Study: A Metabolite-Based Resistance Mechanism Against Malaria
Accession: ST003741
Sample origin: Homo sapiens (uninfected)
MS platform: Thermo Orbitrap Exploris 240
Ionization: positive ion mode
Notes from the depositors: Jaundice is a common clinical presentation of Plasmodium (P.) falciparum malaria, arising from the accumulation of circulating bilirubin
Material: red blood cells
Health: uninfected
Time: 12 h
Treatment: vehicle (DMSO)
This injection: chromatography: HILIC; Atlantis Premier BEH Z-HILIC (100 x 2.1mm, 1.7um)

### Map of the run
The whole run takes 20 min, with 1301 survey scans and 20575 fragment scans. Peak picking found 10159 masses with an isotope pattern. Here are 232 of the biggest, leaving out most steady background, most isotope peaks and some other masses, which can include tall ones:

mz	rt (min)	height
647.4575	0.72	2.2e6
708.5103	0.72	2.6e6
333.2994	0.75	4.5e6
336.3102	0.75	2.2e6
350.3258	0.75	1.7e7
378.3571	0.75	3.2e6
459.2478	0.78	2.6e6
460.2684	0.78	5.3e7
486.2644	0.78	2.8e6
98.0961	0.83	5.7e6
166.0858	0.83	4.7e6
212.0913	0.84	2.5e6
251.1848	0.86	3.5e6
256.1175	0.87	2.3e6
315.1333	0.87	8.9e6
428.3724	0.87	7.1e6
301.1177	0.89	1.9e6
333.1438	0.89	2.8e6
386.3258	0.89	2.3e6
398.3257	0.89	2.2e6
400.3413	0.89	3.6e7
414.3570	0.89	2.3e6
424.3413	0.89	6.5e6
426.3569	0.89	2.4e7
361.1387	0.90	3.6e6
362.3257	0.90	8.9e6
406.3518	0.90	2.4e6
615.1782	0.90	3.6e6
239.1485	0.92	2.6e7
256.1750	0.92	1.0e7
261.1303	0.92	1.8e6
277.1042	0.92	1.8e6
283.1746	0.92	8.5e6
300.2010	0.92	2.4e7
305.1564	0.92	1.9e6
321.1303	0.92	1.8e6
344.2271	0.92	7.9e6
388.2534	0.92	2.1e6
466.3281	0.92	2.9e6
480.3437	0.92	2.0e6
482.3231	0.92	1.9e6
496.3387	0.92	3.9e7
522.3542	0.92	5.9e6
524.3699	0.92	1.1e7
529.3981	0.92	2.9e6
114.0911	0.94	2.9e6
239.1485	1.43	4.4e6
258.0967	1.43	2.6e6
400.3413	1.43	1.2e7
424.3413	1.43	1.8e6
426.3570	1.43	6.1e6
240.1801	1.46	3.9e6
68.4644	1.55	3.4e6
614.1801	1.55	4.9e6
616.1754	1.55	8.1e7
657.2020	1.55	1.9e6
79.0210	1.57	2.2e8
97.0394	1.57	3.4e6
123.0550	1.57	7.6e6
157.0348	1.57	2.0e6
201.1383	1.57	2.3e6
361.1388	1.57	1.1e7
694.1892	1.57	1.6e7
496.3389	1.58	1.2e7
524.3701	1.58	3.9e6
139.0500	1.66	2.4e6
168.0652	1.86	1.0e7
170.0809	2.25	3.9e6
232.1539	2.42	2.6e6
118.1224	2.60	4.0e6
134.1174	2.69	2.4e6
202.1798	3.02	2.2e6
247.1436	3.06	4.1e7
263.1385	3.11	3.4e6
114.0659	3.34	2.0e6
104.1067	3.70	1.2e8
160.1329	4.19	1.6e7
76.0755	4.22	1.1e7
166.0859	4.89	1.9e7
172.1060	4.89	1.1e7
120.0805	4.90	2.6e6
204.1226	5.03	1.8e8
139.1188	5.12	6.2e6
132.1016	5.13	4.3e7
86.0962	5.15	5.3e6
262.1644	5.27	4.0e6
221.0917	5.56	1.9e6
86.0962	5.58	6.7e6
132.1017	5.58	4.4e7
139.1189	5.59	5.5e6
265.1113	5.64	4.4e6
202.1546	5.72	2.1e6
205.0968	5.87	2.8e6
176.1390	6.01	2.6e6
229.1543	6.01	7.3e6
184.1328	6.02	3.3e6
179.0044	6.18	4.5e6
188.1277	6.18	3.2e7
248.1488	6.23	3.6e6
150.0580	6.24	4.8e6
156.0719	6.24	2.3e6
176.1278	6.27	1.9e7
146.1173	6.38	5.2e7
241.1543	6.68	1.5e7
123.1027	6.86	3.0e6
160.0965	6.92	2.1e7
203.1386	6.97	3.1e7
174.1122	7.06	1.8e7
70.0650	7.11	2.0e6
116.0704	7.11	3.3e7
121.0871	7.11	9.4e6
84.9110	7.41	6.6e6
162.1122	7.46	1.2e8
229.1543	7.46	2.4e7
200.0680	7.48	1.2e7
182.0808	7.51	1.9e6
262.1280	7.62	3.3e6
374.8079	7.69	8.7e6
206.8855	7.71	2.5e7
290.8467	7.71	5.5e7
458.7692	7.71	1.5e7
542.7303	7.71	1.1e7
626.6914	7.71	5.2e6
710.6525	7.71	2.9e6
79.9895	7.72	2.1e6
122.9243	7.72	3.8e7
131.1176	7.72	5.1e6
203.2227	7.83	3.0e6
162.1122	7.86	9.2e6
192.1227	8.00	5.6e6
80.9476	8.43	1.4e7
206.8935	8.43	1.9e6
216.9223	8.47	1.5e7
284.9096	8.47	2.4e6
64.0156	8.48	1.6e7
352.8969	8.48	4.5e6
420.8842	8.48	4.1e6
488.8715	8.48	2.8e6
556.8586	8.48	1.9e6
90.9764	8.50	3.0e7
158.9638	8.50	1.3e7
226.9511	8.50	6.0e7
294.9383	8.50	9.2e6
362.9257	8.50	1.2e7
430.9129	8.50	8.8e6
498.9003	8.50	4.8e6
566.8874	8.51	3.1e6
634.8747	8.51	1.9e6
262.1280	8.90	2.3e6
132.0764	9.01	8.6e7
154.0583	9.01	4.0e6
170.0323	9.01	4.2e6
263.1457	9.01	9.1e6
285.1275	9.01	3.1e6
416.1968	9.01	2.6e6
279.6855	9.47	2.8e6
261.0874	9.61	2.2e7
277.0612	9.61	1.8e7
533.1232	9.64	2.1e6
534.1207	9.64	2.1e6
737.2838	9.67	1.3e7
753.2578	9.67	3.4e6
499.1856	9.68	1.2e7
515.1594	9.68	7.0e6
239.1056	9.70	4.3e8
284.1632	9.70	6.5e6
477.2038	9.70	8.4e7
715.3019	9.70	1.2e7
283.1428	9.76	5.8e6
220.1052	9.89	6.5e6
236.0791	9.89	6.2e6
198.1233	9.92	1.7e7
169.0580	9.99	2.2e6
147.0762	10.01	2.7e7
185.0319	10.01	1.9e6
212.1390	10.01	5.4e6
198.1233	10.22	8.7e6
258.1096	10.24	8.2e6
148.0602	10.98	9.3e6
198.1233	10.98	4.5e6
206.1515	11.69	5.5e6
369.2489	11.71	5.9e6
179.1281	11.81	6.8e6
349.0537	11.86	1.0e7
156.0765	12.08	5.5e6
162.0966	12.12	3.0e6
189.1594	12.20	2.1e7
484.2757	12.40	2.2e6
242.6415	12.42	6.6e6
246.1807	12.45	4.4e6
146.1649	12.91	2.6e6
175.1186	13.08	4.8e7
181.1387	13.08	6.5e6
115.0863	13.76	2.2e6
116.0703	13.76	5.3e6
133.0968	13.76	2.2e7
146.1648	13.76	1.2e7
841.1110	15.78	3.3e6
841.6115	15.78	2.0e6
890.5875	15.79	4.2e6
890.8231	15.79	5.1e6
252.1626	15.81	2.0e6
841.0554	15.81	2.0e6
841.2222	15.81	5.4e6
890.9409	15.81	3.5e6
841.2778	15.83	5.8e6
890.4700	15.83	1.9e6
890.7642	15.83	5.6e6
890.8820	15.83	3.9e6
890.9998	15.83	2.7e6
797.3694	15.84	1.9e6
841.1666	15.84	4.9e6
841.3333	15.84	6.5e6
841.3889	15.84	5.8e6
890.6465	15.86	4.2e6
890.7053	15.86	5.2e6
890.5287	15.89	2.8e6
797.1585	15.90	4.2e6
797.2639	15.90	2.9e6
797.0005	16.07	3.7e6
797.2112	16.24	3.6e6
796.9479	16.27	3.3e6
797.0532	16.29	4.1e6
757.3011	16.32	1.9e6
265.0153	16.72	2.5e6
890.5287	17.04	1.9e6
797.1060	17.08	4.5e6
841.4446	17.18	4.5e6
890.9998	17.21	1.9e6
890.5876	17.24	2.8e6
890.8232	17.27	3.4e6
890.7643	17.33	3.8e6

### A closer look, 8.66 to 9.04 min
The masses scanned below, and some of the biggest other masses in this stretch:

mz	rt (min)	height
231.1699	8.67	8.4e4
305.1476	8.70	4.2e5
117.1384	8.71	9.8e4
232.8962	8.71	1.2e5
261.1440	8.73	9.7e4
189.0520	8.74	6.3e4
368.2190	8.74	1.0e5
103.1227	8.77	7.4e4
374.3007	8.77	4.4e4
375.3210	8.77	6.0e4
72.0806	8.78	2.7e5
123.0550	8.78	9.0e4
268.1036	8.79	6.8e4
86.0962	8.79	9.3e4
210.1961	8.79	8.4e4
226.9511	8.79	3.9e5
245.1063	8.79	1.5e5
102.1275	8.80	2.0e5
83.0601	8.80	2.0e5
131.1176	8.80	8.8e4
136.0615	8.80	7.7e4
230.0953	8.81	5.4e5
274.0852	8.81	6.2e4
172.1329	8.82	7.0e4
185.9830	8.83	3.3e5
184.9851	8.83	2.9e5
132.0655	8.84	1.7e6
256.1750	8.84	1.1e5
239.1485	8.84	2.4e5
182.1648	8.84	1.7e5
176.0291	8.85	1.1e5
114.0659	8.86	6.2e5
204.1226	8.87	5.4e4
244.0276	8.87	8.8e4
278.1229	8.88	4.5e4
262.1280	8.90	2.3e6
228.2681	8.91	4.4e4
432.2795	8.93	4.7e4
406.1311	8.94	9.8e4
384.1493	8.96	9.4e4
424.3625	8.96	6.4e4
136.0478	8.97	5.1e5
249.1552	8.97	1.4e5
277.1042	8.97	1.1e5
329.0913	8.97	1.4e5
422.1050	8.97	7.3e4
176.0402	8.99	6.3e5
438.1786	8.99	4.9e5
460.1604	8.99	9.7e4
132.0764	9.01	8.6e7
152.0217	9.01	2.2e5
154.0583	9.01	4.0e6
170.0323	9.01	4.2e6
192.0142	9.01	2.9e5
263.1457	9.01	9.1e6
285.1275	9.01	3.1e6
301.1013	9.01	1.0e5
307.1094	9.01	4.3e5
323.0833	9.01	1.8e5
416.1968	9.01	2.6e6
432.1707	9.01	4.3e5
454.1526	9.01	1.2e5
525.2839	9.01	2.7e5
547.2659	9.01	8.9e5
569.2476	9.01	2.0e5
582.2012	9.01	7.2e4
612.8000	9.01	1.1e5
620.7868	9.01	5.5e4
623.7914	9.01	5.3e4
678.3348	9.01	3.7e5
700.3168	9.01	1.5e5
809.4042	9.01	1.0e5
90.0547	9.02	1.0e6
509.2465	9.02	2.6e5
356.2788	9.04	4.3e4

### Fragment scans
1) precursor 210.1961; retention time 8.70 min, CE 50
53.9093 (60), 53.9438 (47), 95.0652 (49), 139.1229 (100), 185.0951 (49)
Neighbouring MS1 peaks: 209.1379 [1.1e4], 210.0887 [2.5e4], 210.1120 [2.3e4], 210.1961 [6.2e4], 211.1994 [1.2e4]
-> Ion formula probably C12H24N3+. This scan alone may not settle the call. Some main peaks are unassigned, so the spectrum may be mixed. The spectrum may be mixed.

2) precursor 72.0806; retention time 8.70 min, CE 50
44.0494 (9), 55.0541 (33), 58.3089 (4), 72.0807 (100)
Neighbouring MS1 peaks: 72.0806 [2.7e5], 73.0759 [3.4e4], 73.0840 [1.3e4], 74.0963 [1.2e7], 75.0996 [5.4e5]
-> C4H10N+; most likely C4H9N as [M+H]+. No structure assigned. (p = 0.88).
Fragment ions:
- m/z 72.0807 precursor
- m/z 55.0541 C4H7+ loss of NH3
- m/z 44.0494 C2H6N+ loss of C2H4
Chance of each structure:
- Pyrrolidine, C1CCNC1 as [M+H]+, p=22%
- 1-aminobutan-2-ol, CCC(O)CN as [M+H-H2O]+, p=3%
- other, p=75%

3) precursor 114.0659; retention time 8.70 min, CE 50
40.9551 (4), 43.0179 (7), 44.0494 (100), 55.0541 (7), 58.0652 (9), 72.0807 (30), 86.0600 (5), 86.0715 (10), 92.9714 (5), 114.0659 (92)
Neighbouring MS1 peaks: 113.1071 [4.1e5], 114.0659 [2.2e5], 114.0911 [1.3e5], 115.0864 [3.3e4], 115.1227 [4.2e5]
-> [M+H]+ of C4H7N3O, probably Creatinine, CN1CC(=O)NC1=N. (p = 0.87).
Fragment ions:
- m/z 114.0659 precursor
- m/z 86.0715 C3H8N3+ loss of CO
- m/z 58.0652 C3H8N+ loss of CN2O
- m/z 44.0494 C2H6N+ loss of C2H2N2O
- m/z 43.0179 C2H3O+ loss of C2H5N3
Chance of each structure for C4H7N3O [M+H]+:
- Creatinine, CN1CC(=O)NC1=N, p=87%
- other, p=13%

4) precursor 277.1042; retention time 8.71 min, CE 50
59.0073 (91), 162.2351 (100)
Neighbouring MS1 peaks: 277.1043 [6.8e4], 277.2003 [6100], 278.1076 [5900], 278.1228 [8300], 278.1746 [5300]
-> Ion formula probably C10H22KO6+. This ion alone may not settle the call. Some main peaks are unassigned, so the spectrum may be mixed.

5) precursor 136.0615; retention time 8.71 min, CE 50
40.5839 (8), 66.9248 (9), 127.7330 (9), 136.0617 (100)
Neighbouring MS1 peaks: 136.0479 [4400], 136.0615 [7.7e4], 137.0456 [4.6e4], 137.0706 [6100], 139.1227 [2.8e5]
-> Composition C5H6N5+; not identified further. This scan alone may not settle the call.

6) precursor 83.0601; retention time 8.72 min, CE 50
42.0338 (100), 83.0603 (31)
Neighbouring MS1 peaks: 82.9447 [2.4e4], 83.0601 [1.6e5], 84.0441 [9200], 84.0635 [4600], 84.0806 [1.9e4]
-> Composition C4H7N2+; not identified further. This scan alone may not settle the call. (p = 0.98).
Fragment ions:
- m/z 83.0603 precursor
- m/z 42.0338 C2H4N+ loss of C2H3N

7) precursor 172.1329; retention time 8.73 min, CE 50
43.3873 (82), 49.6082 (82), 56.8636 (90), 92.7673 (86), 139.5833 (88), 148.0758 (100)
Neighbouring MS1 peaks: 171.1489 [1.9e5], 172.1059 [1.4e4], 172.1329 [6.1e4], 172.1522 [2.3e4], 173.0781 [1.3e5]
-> Composition C9H18NO2+; not identified further. This scan alone may not settle the call. Some main peaks are unassigned, so the spectrum may be mixed.

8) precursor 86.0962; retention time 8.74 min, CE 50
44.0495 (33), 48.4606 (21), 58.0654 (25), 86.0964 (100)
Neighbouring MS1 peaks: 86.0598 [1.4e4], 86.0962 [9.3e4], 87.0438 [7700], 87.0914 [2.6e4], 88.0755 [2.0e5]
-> C5H12N+; most likely C5H11N as [M+H]+. No structure assigned. (p = 0.85).
Fragment ions:
- m/z 86.0964 precursor
- m/z 58.0654 C3H8N+ loss of C2H4
- m/z 44.0495 C2H6N+ loss of C3H6
Chance of each structure for C5H11N [M+H]+:
- Piperidine, C1CCNCC1, p=7%
- 1-propylaziridine, CCCN1CC1, p=3%
- other, p=90%

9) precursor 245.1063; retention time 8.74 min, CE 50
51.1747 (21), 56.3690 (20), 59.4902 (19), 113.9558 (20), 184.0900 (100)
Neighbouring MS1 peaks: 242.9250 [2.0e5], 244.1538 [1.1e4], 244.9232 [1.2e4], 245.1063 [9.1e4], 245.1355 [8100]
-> Composition C9H17N4O2S+; not identified further. This scan alone may not settle the call. (p = 0.93).
Fragment ions:
- m/z 184.0900 C8H14N3S+ loss of CH3NO2

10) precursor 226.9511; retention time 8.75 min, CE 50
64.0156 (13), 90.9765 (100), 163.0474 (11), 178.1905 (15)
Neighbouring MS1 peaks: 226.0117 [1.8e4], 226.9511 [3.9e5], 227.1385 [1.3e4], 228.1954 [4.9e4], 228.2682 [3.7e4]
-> Likely salt cluster ion. This scan alone may not settle the call. (p = 0.95)

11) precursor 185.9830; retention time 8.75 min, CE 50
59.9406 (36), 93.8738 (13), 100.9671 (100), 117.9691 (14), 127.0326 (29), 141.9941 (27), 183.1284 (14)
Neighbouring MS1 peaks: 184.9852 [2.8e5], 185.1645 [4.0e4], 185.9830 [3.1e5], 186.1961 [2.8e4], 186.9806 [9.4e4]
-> Likely inorganic or metal-containing ion. (p = 0.80)

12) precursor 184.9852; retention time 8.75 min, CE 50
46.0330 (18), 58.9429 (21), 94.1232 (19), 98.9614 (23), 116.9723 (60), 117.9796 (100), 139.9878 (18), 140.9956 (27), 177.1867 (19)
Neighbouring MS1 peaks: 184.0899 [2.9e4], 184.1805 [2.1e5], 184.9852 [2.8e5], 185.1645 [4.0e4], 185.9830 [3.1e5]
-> Likely inorganic or metal-containing ion. (p = 0.80)

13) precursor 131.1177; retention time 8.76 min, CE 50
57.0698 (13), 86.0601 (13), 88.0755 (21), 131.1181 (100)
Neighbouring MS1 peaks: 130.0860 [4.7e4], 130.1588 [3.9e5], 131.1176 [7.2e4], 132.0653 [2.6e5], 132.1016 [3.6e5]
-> C6H15N2O+; most likely C6H14N2O as [M+H]+. No structure assigned. (p = 0.75).
Fragment ions:
- m/z 131.1181 precursor
- m/z 88.0755 C4H10NO+ loss of C2H5N
- m/z 86.0601 C4H8NO+ loss of C2H7N
- m/z 57.0698 C4H9+ loss of C2H6N2O

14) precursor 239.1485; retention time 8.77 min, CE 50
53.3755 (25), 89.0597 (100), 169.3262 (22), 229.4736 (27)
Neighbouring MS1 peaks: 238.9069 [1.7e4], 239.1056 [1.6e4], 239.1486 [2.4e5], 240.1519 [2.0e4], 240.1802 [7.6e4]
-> Composition C10H23O6+; not identified further. This scan alone may not settle the call. (p = 0.92).
Fragment ions:
- m/z 89.0597 C4H9O2+
Chance of each structure for C10H22O6 [M+H]+:
- pentaethylene glycol, OCCOCCOCCOCCOCCO, p=42%
- other, p=58%

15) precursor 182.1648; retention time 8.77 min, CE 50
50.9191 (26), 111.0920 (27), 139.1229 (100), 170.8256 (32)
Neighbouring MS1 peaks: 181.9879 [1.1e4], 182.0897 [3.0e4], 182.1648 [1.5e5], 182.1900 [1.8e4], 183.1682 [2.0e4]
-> C10H20N3+; most likely C10H19N3 as [M+H]+. No structure assigned. (p = 0.73).
Fragment ions:
- m/z 139.1229 C8H15N2+ loss of C2H5N
- m/z 111.0920 C6H11N2+ loss of C4H9N

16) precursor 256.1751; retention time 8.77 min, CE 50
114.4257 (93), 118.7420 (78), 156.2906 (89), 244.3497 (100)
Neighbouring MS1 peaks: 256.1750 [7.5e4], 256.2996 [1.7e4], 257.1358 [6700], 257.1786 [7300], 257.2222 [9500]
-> Ion formula probably C10H26NO6+. This ion alone may not settle the call. Some main peaks are unassigned, so the spectrum may be mixed.

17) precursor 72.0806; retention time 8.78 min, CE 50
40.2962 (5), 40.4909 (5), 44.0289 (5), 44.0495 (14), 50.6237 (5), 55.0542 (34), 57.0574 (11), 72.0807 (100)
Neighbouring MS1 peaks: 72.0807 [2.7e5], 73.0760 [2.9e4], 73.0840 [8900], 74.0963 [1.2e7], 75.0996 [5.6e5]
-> C4H10N+; most likely C4H9N as [M+H]+. No structure assigned. (p = 0.89).
Fragment ions:
- m/z 72.0807 precursor
- m/z 55.0542 C4H7+ loss of NH3
- m/z 44.0495 C2H6N+ loss of C2H4
Chance of each structure:
- Pyrrolidine, C1CCNC1 as [M+H]+, p=21%
- 1-amino-2-methylpropan-2-ol, CC(C)(O)CN as [M+H-H2O]+, p=5%
- other, p=74%

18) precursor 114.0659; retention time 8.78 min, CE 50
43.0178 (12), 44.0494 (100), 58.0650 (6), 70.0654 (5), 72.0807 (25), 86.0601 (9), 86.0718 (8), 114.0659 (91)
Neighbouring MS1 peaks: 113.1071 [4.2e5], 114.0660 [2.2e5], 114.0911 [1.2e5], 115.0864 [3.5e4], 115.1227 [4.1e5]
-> [M+H]+ of C4H7N3O, probably Creatinine, CN1CC(=O)NC1=N. (p = 0.87). Class: Carboxylic acids and derivatives.
Fragment ions:
- m/z 114.0659 precursor
- m/z 86.0718 C3H8N3+ loss of CO
- m/z 58.0650 C3H8N+ loss of CN2O
- m/z 44.0494 C2H6N+ loss of C2H2N2O
- m/z 43.0178 C2H3O+ loss of C2H5N3
Chance of each structure for C4H7N3O [M+H]+:
- Creatinine, CN1CC(=O)NC1=N, p=87%
- other, p=13%

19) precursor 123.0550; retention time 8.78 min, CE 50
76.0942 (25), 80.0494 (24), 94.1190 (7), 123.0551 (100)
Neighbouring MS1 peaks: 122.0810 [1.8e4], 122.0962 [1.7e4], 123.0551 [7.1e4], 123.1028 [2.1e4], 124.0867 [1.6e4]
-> Ion formula probably C6H7N2O+.

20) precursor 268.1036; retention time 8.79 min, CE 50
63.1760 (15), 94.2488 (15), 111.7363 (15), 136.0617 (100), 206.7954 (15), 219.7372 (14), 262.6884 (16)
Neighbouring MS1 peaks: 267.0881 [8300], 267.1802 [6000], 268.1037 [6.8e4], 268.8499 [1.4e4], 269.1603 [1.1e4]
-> Composition C10H14N5O4+; not identified further. This scan alone may not settle the call. (p = 0.95).
Fragment ions:
- m/z 136.0617 C5H6N5+
Chance of each structure for C10H13N5O4 [M+H]+:
- 2-(hydroxymethyl)-5-(2-imino-1H-purin-9-yl)oxolane-3,4-diol, N=c1nc2c(c[nH]1)ncn2C1OC(CO)C(O)C1O, p=14%
- Adenosine, Nc1ncnc2c1ncn2C1OC(CO)C(O)C1O, p=6%
- Nc1nncc2c1ncn2C1OC(CO)C(O)C1O, p=4%
- other, p=76%

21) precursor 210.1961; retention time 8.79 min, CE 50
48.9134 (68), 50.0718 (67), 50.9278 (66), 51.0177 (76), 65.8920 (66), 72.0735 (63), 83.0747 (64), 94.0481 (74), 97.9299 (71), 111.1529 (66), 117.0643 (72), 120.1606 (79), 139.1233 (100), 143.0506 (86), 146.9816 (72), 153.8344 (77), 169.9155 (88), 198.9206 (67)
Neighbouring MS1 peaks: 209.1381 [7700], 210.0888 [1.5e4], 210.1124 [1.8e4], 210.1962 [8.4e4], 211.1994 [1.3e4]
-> Ion formula probably C12H24N3+. This scan alone may not settle the call. Some main peaks are unassigned, so the spectrum may be mixed.

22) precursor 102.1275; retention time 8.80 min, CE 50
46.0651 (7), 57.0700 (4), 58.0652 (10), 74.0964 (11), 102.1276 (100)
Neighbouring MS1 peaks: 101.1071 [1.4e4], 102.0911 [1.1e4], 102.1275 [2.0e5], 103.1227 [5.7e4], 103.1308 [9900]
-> [M+H]+ of C6H15N, probably Triethylamine, CCN(CC)CC. (p = 0.71).
Fragment ions:
- m/z 102.1276 precursor
- m/z 74.0964 C4H12N+ loss of C2H4
- m/z 58.0652 C3H8N+ loss of C3H8
- m/z 57.0700 C4H9+ loss of C2H7N
- m/z 46.0651 C2H8N+ loss of C4H8
Chance of each structure for C6H15N [M+H]+:
- Triethylamine, CCN(CC)CC, p=71%
- other, p=29%

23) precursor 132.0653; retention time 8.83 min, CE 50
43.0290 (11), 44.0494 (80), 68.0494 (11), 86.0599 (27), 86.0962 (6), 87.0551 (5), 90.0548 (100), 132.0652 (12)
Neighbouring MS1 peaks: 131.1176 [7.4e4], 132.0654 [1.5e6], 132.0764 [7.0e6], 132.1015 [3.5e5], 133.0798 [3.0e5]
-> [M+H]+ of C5H9NO3; best candidate, uncertain: N-acetylalanine, CC(=O)NC(C)C(=O)O. (p = 0.70) The spectrum may be mixed.
Fragment ions:
- m/z 132.0652 precursor
- m/z 90.0548 C3H8NO2+ loss of C2H2O
- m/z 86.0599 C4H8NO+ loss of CH2O2
- m/z 68.0494 C4H6N+ loss of CH2O2 + H2O
- m/z 44.0494 C2H6N+ loss of C3H4O3
Chance of each structure for C5H9NO3 [M+H]+:
- N-acetylalanine, CC(=O)NC(C)C(=O)O, p=70%
- other, p=30%

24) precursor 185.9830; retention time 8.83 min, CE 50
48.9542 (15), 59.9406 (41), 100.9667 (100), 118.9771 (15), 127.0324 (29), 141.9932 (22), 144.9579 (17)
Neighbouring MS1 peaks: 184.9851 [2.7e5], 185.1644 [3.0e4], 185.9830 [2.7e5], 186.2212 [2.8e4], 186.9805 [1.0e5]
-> Likely inorganic or metal-containing ion. (p = 0.80)

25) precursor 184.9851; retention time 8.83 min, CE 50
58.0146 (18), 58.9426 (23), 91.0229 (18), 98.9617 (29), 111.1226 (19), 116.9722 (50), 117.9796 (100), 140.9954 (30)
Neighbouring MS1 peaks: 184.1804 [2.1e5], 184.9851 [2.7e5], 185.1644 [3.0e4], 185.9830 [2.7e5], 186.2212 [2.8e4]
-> Likely inorganic or metal-containing ion. (p = 0.80)

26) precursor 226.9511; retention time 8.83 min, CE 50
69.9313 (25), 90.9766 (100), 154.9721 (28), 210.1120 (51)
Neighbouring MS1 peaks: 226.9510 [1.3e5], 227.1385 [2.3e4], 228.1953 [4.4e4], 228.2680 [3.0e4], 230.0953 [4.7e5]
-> Likely salt cluster ion. (p = 0.65)

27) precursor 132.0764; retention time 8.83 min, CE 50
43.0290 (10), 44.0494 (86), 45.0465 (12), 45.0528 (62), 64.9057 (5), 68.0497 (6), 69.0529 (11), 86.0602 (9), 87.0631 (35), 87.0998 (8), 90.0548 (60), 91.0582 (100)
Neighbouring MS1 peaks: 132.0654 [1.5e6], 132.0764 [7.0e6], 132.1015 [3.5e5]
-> Composition C4H10N3O2+; not identified further. Some main peaks are unassigned, so the spectrum may be mixed.

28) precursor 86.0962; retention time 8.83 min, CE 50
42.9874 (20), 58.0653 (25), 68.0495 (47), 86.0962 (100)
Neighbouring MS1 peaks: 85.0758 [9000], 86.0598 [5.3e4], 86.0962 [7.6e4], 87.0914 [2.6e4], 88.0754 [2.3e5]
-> C5H12N+; most likely C5H11N as [M+H]+. No structure assigned.

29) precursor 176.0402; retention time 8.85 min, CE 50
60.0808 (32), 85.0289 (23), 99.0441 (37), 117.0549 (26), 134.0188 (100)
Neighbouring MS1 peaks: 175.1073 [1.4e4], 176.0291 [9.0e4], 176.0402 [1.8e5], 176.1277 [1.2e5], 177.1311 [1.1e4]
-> Comes out with scan 27, and together they fit one molecule, C4H9N3O2, as [M+H]+ there and [M+2Na-H]+ here. From this scan alone: No annotation. The spectrum may be mixed.

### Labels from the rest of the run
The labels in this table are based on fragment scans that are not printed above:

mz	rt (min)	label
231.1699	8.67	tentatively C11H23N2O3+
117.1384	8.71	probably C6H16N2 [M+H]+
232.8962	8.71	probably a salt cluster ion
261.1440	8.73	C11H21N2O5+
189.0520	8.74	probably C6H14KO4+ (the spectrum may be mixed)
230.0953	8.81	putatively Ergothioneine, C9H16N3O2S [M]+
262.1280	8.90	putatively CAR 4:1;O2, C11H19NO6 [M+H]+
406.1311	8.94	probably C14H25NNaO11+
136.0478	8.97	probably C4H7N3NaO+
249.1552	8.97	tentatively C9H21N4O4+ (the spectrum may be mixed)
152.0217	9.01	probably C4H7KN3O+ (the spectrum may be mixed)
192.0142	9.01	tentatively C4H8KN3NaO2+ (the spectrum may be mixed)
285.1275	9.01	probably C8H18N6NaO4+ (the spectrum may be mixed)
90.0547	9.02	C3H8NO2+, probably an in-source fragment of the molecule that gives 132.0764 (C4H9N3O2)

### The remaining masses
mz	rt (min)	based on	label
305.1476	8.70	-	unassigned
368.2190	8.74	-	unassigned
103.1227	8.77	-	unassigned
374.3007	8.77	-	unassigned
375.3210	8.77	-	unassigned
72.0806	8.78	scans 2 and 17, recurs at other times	probably C4H9N [M+H]+ (perhaps background, or a peak's tail)
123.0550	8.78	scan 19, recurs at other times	tentatively C6H7N2O+ (perhaps background, or a peak's tail)
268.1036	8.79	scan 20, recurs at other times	probably C10H14N5O4+ (perhaps background, or a peak's tail)
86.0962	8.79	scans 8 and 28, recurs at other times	probably C5H11N [M+H]+ (perhaps background, or a peak's tail)
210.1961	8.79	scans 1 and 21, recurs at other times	tentatively C12H24N3+ (the spectrum may be mixed) (perhaps background, or a peak's tail)
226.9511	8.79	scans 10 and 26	probably a salt cluster ion
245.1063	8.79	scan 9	probably C9H17N4O2S+
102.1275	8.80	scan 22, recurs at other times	likely Triethylamine, C6H15N [M+H]+, usually a lab contaminant (perhaps background, or a peak's tail)
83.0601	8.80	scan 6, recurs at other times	probably C4H7N2+ (perhaps background, or a peak's tail)
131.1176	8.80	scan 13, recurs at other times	probably C6H14N2O [M+H]+ (perhaps background, or a peak's tail)
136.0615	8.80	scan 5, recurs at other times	probably C5H6N5+ (perhaps background, or a peak's tail)
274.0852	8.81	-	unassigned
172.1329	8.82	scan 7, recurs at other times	probably C9H18NO2+ (the spectrum may be mixed) (perhaps background, or a peak's tail)
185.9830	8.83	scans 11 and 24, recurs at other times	probably an inorganic or metal-containing ion (perhaps background, or a peak's tail)
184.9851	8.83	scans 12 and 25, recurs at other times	probably an inorganic or metal-containing ion (perhaps background, or a peak's tail)
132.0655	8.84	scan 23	tentatively N-acetylalanine, C5H9NO3 [M+H]+ (the spectrum may be mixed)
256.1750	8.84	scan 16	tentatively C10H26NO6+ (the spectrum may be mixed)
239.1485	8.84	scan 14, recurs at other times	probably C10H23O6+ (perhaps background, or a peak's tail)
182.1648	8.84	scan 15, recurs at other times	probably C10H19N3 [M+H]+ (perhaps background, or a peak's tail)
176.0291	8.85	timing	probably [M+2Na-H]+ of the molecule that gives 132.0655 (tentatively N-acetylalanine)
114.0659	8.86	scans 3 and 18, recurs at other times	likely Creatinine, C4H7N3O [M+H]+ (perhaps background, or a peak's tail)
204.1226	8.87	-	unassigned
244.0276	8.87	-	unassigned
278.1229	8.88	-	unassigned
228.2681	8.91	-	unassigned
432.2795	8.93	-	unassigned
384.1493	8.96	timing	probably [M+H]+ of the molecule that gives 406.1311 (C14H25NO11)
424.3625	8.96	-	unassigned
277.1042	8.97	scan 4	tentatively C10H22KO6+ (the spectrum may be mixed)
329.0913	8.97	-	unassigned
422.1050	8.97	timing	probably [M+K]+ of the molecule that gives 406.1311 (C14H25NO11)
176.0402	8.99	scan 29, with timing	probably [M+2Na-H]+ of the molecule that gives 132.0764 (C4H9N3O2)
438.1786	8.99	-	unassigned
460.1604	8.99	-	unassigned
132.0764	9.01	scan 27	probably C4H10N3O2+ (the spectrum may be mixed), which with 154.0583, 170.0323, 176.0402, 263.1457 and 90.0547 fits [M+H]+ of C4H9N3O2
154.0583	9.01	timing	probably [M+Na]+ of the molecule that gives 132.0764 (C4H9N3O2)
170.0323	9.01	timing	probably [M+K]+ of the molecule that gives 132.0764 (C4H9N3O2)
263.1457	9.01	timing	probably [2M+H]+ of the molecule that gives 132.0764 (C4H9N3O2)
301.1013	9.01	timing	probably [M+K]+ of the molecule that gives 285.1275 (C8H18N6O4)
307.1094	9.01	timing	probably [M+2Na-H]+ of the molecule that gives 285.1275 (C8H18N6O4)
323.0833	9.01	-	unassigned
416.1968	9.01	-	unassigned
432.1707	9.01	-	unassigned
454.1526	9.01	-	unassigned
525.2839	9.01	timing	probably [2M+H]+ of the molecule that gives 285.1275 (C8H18N6O4)
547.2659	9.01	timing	probably [2M+Na]+ of the molecule that gives 285.1275 (C8H18N6O4)
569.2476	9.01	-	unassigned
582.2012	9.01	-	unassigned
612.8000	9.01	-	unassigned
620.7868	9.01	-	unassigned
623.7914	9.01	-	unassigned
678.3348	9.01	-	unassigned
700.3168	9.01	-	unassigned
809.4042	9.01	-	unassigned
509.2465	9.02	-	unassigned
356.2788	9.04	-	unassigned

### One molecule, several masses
- At 8.84 min, 2 masses probably come from one molecule, tentatively N-acetylalanine (C5H9NO3): 132.0655 [M+H]+ and 176.0291 [M+2Na-H]+.
- At 8.94 min, 3 masses probably come from one molecule, C14H25NO11: 406.1311 [M+Na]+, 384.1493 [M+H]+ and 422.1050 [M+K]+.
- At 9.01 min, 6 masses probably come from one molecule, C4H9N3O2: 132.0764 [M+H]+, 154.0583 [M+Na]+, 170.0323 [M+K]+, 176.0402 [M+2Na-H]+, 263.1457 [2M+H]+ and 90.0547 fragment.
- At 9.01 min, 5 masses probably come from one molecule, C8H18N6O4: 285.1275 [M+Na]+, 301.1013 [M+K]+, 307.1094 [M+2Na-H]+, 525.2839 [2M+H]+ and 547.2659 [2M+Na]+.